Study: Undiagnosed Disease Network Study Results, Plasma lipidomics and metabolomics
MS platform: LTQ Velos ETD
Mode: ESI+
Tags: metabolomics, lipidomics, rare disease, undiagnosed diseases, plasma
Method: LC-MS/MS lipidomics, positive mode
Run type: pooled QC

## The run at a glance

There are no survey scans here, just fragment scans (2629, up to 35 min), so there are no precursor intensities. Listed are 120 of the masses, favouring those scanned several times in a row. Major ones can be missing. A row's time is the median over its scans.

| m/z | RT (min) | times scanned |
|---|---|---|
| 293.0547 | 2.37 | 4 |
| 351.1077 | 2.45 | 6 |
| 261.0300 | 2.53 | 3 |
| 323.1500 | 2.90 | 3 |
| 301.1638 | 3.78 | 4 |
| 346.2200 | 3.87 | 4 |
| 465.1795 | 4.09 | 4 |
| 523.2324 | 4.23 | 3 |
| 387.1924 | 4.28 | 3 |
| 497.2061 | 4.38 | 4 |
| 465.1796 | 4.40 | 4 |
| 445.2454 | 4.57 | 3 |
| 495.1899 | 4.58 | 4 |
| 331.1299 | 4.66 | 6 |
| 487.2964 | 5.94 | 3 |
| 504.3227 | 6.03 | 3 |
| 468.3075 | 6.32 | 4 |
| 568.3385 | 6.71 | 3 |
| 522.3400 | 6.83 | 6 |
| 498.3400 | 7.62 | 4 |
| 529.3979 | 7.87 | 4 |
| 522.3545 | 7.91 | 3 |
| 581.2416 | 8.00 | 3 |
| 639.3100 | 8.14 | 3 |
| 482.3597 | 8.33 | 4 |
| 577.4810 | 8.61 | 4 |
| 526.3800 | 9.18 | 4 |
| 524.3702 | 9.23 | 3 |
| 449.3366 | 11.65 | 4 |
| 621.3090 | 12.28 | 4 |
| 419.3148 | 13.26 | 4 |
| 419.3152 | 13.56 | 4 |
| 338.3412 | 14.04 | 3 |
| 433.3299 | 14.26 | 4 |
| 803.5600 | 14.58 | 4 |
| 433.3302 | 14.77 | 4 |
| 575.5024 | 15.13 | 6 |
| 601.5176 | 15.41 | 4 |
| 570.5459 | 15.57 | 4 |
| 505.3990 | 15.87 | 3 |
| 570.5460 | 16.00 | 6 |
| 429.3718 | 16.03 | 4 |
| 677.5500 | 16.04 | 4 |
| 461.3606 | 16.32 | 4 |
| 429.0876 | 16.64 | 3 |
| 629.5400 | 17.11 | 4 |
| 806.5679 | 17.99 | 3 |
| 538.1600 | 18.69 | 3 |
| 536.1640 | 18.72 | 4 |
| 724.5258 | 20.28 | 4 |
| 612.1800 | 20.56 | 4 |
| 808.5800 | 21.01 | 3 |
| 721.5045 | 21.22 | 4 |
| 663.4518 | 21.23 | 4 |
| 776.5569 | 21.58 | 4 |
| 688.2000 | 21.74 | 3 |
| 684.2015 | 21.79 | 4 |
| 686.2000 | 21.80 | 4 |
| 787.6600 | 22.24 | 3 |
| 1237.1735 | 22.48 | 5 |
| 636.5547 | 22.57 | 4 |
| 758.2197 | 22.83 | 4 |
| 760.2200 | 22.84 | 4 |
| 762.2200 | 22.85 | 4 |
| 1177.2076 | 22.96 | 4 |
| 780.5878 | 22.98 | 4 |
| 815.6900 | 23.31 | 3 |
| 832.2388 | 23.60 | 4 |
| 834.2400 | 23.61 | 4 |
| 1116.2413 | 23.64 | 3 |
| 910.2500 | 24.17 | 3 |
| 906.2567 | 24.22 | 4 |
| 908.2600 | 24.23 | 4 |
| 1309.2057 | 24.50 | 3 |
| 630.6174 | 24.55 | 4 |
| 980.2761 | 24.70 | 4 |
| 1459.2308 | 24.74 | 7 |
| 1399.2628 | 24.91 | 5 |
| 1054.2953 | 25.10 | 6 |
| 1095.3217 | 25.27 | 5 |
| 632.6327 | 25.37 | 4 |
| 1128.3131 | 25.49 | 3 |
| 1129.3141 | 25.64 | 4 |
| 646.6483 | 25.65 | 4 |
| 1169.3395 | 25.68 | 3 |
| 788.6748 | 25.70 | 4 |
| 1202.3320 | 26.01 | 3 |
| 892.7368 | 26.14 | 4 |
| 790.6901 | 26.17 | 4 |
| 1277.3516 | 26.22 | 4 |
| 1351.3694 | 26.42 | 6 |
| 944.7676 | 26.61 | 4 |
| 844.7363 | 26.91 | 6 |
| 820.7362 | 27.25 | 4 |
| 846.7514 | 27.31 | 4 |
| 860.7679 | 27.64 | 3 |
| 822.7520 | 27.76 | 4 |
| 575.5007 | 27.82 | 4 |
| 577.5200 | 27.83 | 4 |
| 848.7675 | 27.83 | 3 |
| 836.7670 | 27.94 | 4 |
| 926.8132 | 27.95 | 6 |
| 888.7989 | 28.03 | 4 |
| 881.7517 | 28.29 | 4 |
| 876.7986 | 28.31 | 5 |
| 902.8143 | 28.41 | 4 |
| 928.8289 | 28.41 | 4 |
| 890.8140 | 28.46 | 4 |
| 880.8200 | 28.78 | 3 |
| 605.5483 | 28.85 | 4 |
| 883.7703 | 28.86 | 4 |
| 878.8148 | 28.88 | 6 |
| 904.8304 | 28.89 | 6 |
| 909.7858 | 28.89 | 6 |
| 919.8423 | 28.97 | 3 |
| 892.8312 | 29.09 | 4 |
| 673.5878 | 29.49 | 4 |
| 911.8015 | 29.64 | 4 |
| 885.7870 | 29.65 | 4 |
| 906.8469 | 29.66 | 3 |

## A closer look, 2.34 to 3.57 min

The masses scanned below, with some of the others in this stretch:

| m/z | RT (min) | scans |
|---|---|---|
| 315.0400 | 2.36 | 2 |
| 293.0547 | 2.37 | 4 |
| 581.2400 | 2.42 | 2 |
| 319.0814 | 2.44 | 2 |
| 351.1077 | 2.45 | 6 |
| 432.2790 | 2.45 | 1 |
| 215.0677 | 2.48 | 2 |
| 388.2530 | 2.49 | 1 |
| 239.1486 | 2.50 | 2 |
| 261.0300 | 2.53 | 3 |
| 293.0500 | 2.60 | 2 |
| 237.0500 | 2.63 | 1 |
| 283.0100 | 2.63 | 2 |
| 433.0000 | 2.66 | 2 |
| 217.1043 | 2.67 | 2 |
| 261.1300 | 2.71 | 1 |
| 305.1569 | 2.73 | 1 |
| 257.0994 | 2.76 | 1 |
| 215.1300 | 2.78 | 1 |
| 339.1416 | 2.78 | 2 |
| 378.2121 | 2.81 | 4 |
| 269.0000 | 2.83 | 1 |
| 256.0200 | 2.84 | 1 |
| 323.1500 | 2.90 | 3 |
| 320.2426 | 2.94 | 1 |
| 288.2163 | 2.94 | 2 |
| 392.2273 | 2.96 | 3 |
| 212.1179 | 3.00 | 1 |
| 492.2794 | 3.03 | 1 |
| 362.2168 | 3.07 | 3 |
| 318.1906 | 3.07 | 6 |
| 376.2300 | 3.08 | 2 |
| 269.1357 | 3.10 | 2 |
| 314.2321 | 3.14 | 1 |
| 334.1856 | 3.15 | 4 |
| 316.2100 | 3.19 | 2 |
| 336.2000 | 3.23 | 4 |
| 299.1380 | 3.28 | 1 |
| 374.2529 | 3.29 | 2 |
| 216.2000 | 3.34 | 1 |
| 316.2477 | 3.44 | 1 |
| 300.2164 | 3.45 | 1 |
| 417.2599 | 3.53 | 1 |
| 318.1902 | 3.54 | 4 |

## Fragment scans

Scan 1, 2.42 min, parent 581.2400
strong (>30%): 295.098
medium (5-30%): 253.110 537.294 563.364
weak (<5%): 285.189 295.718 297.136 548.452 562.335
Ion formula probably C33H33N4O6+. This scan alone may not settle the call.
Annotated peaks: 253.110 C16H15NO2+•; 295.098 C19H11N4+

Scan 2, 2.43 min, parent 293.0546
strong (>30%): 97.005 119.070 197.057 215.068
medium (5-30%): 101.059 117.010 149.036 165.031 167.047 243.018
Reads as inorganic or metal-containing ion. This scan alone may not settle the call.

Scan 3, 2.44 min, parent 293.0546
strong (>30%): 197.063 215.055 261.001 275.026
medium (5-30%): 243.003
Reads as inorganic or metal-containing ion. This scan alone may not settle the call.

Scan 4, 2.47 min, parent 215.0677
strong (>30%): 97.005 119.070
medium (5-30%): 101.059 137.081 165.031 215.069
Ion formula probably C6H16O6P+. Class: Organic phosphonic acids and derivatives.
Annotated peaks: 97.005 CH6O3P+; 101.059 C5H9O2+; 119.070 C5H11O3+ (CH5O3P lost); 165.031 C5H10O4P+; 215.069 C6H16O6P+ precursor

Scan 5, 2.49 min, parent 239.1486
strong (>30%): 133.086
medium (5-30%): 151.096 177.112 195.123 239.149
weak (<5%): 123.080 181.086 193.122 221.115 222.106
Likely pentaethylene glycol, OCCOCCOCCOCCOCCO (C10H22O6, [M+H]+). Class: Organooxygen compounds.
Candidates for C10H22O6 [M+H]+, with the chance of each: 89% pentaethylene glycol, OCCOCCOCCOCCOCCO; 11% other
Annotated peaks: 133.086 C6H13O3+ (*CCOCCOCCO); 151.096 C6H15O4+ (*OCCOCCOCCO); 177.112 C8H17O4+ (*CCOCCOCCOCCO); 195.123 C8H19O5+ (C2H4O lost); 239.149 C10H23O6+ precursor

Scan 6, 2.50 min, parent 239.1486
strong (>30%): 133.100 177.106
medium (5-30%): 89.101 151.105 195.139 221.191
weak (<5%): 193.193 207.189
Composition C10H23O6+; not identified further. This scan alone may not settle the call. Some main peaks are unassigned, so the spectrum may be mixed.

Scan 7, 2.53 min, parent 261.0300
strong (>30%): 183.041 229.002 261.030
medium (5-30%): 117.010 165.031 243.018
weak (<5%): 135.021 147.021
Reads as metal adduct ion.

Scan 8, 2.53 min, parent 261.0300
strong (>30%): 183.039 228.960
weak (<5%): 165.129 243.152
Reads as metal adduct ion. This scan alone may not settle the call.

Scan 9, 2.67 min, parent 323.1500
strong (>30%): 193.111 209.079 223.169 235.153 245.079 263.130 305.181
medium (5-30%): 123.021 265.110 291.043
Neutral losses: C2H4O2 to 263.130.

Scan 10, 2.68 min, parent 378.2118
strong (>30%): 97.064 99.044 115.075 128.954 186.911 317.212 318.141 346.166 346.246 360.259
Ion formula probably C17H32NO8+. This ion alone may not settle the call.

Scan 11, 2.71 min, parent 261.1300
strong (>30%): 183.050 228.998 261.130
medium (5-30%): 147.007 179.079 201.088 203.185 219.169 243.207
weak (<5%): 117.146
Composition C10H22NaO6+; not identified further. This ion alone may not settle the call. Some main peaks are unassigned, so the spectrum may be mixed.

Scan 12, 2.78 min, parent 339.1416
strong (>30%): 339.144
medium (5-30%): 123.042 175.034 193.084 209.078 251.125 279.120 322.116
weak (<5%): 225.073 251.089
Neutral losses: NH3 to 322.116, C2H4O2 to 279.120, C6H10O4 to 193.084. Formula candidates: C16H20N4NaO3+ 0.22.

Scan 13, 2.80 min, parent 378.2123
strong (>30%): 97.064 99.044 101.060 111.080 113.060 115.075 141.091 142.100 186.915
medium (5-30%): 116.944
Low-mass fragments fit 141.091 C8H13O2+, 115.075 C6H11O2+, 113.060 C6H9O2+, 111.080 C7H11O+. Formula candidates: C17H32NO8+ 0.18.

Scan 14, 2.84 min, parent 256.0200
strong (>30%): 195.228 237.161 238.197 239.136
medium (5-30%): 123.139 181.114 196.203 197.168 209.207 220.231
Ion formula probably C9H10N3O2S2+. Some main peaks are unassigned, so the spectrum may be mixed.

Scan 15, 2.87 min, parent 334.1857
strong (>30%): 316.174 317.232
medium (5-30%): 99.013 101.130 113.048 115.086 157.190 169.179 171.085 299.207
Composition C15H28NO7+; not identified further. This scan alone may not settle the call. Some main peaks are unassigned, so the spectrum may be mixed.

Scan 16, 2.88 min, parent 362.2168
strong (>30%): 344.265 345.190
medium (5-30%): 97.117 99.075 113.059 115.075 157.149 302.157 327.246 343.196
C17H32NO7+; most likely C17H28O7 as [M+NH4]+. No structure assigned. This scan alone may not settle the call.
Annotated peaks: 113.059 C6H9O2+; 115.075 C6H11O2+; 345.190 C17H29O7+ (NH3 lost)

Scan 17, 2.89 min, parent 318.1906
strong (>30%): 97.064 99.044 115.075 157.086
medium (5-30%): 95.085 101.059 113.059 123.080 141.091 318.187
C15H28NO6+; most likely C15H24O6 as [M+NH4]+. No structure assigned.
Candidates for C15H24O6 [M+NH4]+, with the chance of each: 11% CC=COC1C(C2COC(C)(C)O2)OC2OC(C)(C)OC21; 89% other
Annotated peaks: 95.085 C7H11+; 97.064 C6H9O+; 99.044 C5H7O2+; 101.059 C5H9O2+; 113.059 C6H9O2+; 115.075 C6H11O2+; 123.080 C8H11O+; 141.091 C8H13O2+; 157.086 C8H13O3+

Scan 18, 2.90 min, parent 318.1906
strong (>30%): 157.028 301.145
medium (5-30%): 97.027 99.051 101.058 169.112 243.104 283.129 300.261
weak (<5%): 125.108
Composition C15H28NO6+; not identified further. This scan alone may not settle the call. Some main peaks are unassigned, so the spectrum may be mixed.

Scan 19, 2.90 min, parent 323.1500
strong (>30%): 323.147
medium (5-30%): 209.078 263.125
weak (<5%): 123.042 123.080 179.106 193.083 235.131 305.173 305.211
Low-mass fragments fit 123.080 C8H11O+.

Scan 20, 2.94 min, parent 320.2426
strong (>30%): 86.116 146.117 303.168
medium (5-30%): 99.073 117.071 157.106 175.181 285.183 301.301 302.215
Ion formula probably C16H34NO5+. This scan alone may not settle the call.

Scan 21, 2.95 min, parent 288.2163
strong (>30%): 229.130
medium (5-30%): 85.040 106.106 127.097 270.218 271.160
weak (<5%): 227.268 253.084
Ion formula probably C15H30NO4+.

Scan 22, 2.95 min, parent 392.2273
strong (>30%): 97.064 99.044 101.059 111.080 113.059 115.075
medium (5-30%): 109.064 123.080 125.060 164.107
Ion formula probably C18H34NO8+.
Annotated peaks: 97.064 C6H9O+; 99.044 C5H7O2+; 101.059 C5H9O2+; 109.064 C7H9O+; 111.080 C7H11O+; 113.059 C6H9O2+; 115.075 C6H11O2+; 123.080 C8H11O+; 125.060 C7H9O2+; 164.107 C10H14NO+

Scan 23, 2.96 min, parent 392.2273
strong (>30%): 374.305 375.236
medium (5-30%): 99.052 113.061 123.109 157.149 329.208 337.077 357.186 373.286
Ion formula probably C19H30N5O4+. This scan alone may not settle the call. Some main peaks are unassigned, so the spectrum may be mixed.

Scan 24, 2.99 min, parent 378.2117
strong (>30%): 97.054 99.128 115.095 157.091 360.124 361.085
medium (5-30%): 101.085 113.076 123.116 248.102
Low-mass fragments fit 123.116 C9H15+.

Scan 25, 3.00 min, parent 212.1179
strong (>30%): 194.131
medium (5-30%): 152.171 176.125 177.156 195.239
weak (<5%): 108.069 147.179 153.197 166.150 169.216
Ion formula probably C13H14N3+. This scan alone may not settle the call. Some main peaks are unassigned, so the spectrum may be mixed.

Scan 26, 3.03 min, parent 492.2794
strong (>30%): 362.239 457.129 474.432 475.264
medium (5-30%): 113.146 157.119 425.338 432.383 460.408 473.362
Composition C23H42NO10+; not identified further. This scan alone may not settle the call. Some main peaks are unassigned, so the spectrum may be mixed.

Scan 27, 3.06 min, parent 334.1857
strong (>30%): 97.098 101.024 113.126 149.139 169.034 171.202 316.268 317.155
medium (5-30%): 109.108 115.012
Composition C15H28NO7+; not identified further. This scan alone may not settle the call. Some main peaks are unassigned, so the spectrum may be mixed.

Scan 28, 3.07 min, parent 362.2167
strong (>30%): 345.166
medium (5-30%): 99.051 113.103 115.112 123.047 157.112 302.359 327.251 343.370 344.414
Composition C17H32NO7+; not identified further. This scan alone may not settle the call. Some main peaks are unassigned, so the spectrum may be mixed.

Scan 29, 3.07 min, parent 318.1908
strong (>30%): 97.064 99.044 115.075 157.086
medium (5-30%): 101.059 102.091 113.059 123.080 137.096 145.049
C15H28NO6+; most likely C15H24O6 as [M+NH4]+. No structure assigned.
Candidates for C15H24O6 [M+NH4]+, with the chance of each: 11% CC=COC1C(C2COC(C)(C)O2)OC2OC(C)(C)OC21; 89% other
Annotated peaks: 97.064 C6H9O+; 99.044 C5H7O2+; 101.059 C5H9O2+; 113.059 C6H9O2+; 115.075 C6H11O2+; 123.080 C8H11O+; 137.096 C9H13O+; 145.049 C6H9O4+; 157.086 C8H13O3+

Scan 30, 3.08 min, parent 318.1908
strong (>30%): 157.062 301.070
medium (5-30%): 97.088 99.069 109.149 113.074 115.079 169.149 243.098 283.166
Composition C15H28NO6+; not identified further. This scan alone may not settle the call. Some main peaks are unassigned, so the spectrum may be mixed.

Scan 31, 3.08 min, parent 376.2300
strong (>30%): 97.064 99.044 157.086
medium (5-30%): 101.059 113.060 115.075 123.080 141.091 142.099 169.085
Formula candidates: C16H35NNaO7+ 0.69; C18H34NO7+ 0.30. If right, neutral C16H35NO7, [M+Na]+. If C16H35NNaO7+: fragment formulas: 169.085 C9H13O3+, 157.086 C8H13O3+, 141.091 C8H13O2+, 123.080 C8H11O+, 115.075 C6H11O2+, 113.060 C6H9O2+, 101.059 C5H9O2+, 99.044 C5H7O2+, 97.064 C6H9O+.

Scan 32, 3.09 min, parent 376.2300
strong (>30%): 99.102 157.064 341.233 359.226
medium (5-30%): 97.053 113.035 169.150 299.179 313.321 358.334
Unassigned.

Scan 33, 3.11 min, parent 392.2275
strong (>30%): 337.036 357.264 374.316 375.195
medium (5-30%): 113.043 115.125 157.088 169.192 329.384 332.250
Ion formula probably C19H30N5O4+. This scan alone may not settle the call. Some main peaks are unassigned, so the spectrum may be mixed.

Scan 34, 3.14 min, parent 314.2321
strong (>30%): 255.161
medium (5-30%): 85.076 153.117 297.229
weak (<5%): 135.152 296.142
Composition C17H32NO4+; not identified further. This scan alone may not settle the call.

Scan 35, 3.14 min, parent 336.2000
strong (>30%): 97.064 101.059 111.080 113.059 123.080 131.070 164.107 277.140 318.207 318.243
Ion formula probably C15H30NO7+. This ion alone may not settle the call.

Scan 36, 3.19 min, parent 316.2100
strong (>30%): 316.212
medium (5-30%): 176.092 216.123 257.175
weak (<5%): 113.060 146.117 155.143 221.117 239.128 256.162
C16H30NO5+; most likely C16H29NO5 as [M+H]+. No structure assigned.
Candidates for C16H29NO5 [M+H]+, with the chance of each: 37% COC(=O)CCC(=O)OCCN1C(C)(C)CC(O)CC1(C)C; 17% C=C(CC(=O)OC)OOCCN1C(C)(C)CC(O)CC1(C)C; 46% other
Annotated peaks: 113.060 C6H9O2+; 146.117 C7H16NO2+; 155.143 C10H19O+; 176.092 C7H14NO4+; 216.123 C10H18NO4+; 221.117 C13H17O3+; 239.128 C13H19O4+; 257.175 C14H25O4+ (C2H5NO lost); 316.212 C16H30NO5+ precursor

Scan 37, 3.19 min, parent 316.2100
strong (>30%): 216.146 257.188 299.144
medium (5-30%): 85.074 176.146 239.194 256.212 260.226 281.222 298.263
Ion formula probably C16H30NO5+. This scan alone may not settle the call. Some main peaks are unassigned, so the spectrum may be mixed.

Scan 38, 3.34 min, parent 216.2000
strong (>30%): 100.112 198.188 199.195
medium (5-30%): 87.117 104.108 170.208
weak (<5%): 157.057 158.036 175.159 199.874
No annotation.

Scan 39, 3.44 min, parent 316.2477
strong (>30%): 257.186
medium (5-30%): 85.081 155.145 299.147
Composition C17H34NO4+; not identified further. This scan alone may not settle the call. Some main peaks are unassigned, so the spectrum may be mixed.

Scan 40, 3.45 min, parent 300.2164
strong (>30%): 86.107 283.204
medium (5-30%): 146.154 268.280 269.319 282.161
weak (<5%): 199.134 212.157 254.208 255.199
Ion formula probably C16H30NO4+. This scan alone may not settle the call.

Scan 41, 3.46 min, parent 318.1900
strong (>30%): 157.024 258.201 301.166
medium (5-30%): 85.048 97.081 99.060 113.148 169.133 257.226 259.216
Ion formula probably C15H28NO6+. This scan alone may not settle the call.

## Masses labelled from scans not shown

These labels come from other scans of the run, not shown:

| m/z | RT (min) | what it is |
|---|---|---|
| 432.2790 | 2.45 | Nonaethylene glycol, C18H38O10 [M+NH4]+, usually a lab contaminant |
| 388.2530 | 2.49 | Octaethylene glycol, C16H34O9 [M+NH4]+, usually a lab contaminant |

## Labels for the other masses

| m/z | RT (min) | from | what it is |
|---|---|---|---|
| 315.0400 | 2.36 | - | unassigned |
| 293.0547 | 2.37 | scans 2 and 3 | probably an inorganic or metal-containing ion |
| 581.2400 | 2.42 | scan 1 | tentatively C33H33N4O6+ |
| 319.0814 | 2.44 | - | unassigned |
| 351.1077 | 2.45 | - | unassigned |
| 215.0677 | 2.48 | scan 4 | tentatively C6H16O6P+ |
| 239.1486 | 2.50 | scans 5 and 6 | likely pentaethylene glycol, C10H22O6 [M+H]+, usually a lab contaminant |
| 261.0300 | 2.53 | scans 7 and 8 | probably a metal adduct ion |
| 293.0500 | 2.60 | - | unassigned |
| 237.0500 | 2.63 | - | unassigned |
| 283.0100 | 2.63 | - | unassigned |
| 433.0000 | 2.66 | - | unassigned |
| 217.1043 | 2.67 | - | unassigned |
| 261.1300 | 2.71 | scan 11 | probably C10H22NaO6+ (the spectrum may be mixed) |
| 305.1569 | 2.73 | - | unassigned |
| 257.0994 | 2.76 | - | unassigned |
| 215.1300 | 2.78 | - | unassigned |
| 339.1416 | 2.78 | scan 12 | unassigned |
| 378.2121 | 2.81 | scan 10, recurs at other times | tentatively C17H32NO8+ (perhaps background, or a peak's tail) |
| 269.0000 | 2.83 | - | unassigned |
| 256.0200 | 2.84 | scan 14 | tentatively C9H10N3O2S2+ (the spectrum may be mixed) |
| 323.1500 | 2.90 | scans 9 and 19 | unassigned |
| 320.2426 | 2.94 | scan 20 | tentatively C16H34NO5+ |
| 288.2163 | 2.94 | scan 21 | tentatively C15H30NO4+ |
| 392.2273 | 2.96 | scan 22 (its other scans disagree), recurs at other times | tentatively C18H34NO8+ (perhaps background, or a peak's tail) |
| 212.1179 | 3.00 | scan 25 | tentatively C13H14N3+ (the spectrum may be mixed) |
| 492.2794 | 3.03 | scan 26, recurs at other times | probably C23H42NO10+ (the spectrum may be mixed) (perhaps background, or a peak's tail) |
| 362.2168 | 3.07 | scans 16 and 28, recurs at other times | probably C17H28O7 [M+NH4]+ (perhaps background, or a peak's tail) |
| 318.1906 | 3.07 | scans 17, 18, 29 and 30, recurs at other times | probably C15H24O6 [M+NH4]+ (perhaps background, or a peak's tail) |
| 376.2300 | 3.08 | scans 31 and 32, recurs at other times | unassigned (perhaps background, or a peak's tail) |
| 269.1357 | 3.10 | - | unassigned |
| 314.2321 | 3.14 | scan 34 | probably C17H32NO4+ |
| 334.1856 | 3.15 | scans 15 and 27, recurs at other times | probably C15H28NO7+ (the spectrum may be mixed) (perhaps background, or a peak's tail) |
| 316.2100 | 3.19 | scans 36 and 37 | probably C16H29NO5 [M+H]+ |
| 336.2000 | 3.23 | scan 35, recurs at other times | tentatively C15H30NO7+ (perhaps background, or a peak's tail) |
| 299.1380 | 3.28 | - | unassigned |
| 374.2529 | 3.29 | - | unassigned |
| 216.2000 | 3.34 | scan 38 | unassigned |
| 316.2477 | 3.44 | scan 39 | probably C17H34NO4+ (the spectrum may be mixed) |
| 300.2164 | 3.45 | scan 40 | tentatively C16H30NO4+ |
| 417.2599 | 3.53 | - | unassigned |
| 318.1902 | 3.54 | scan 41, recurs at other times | tentatively C15H28NO6+ (perhaps background, or a peak's tail) |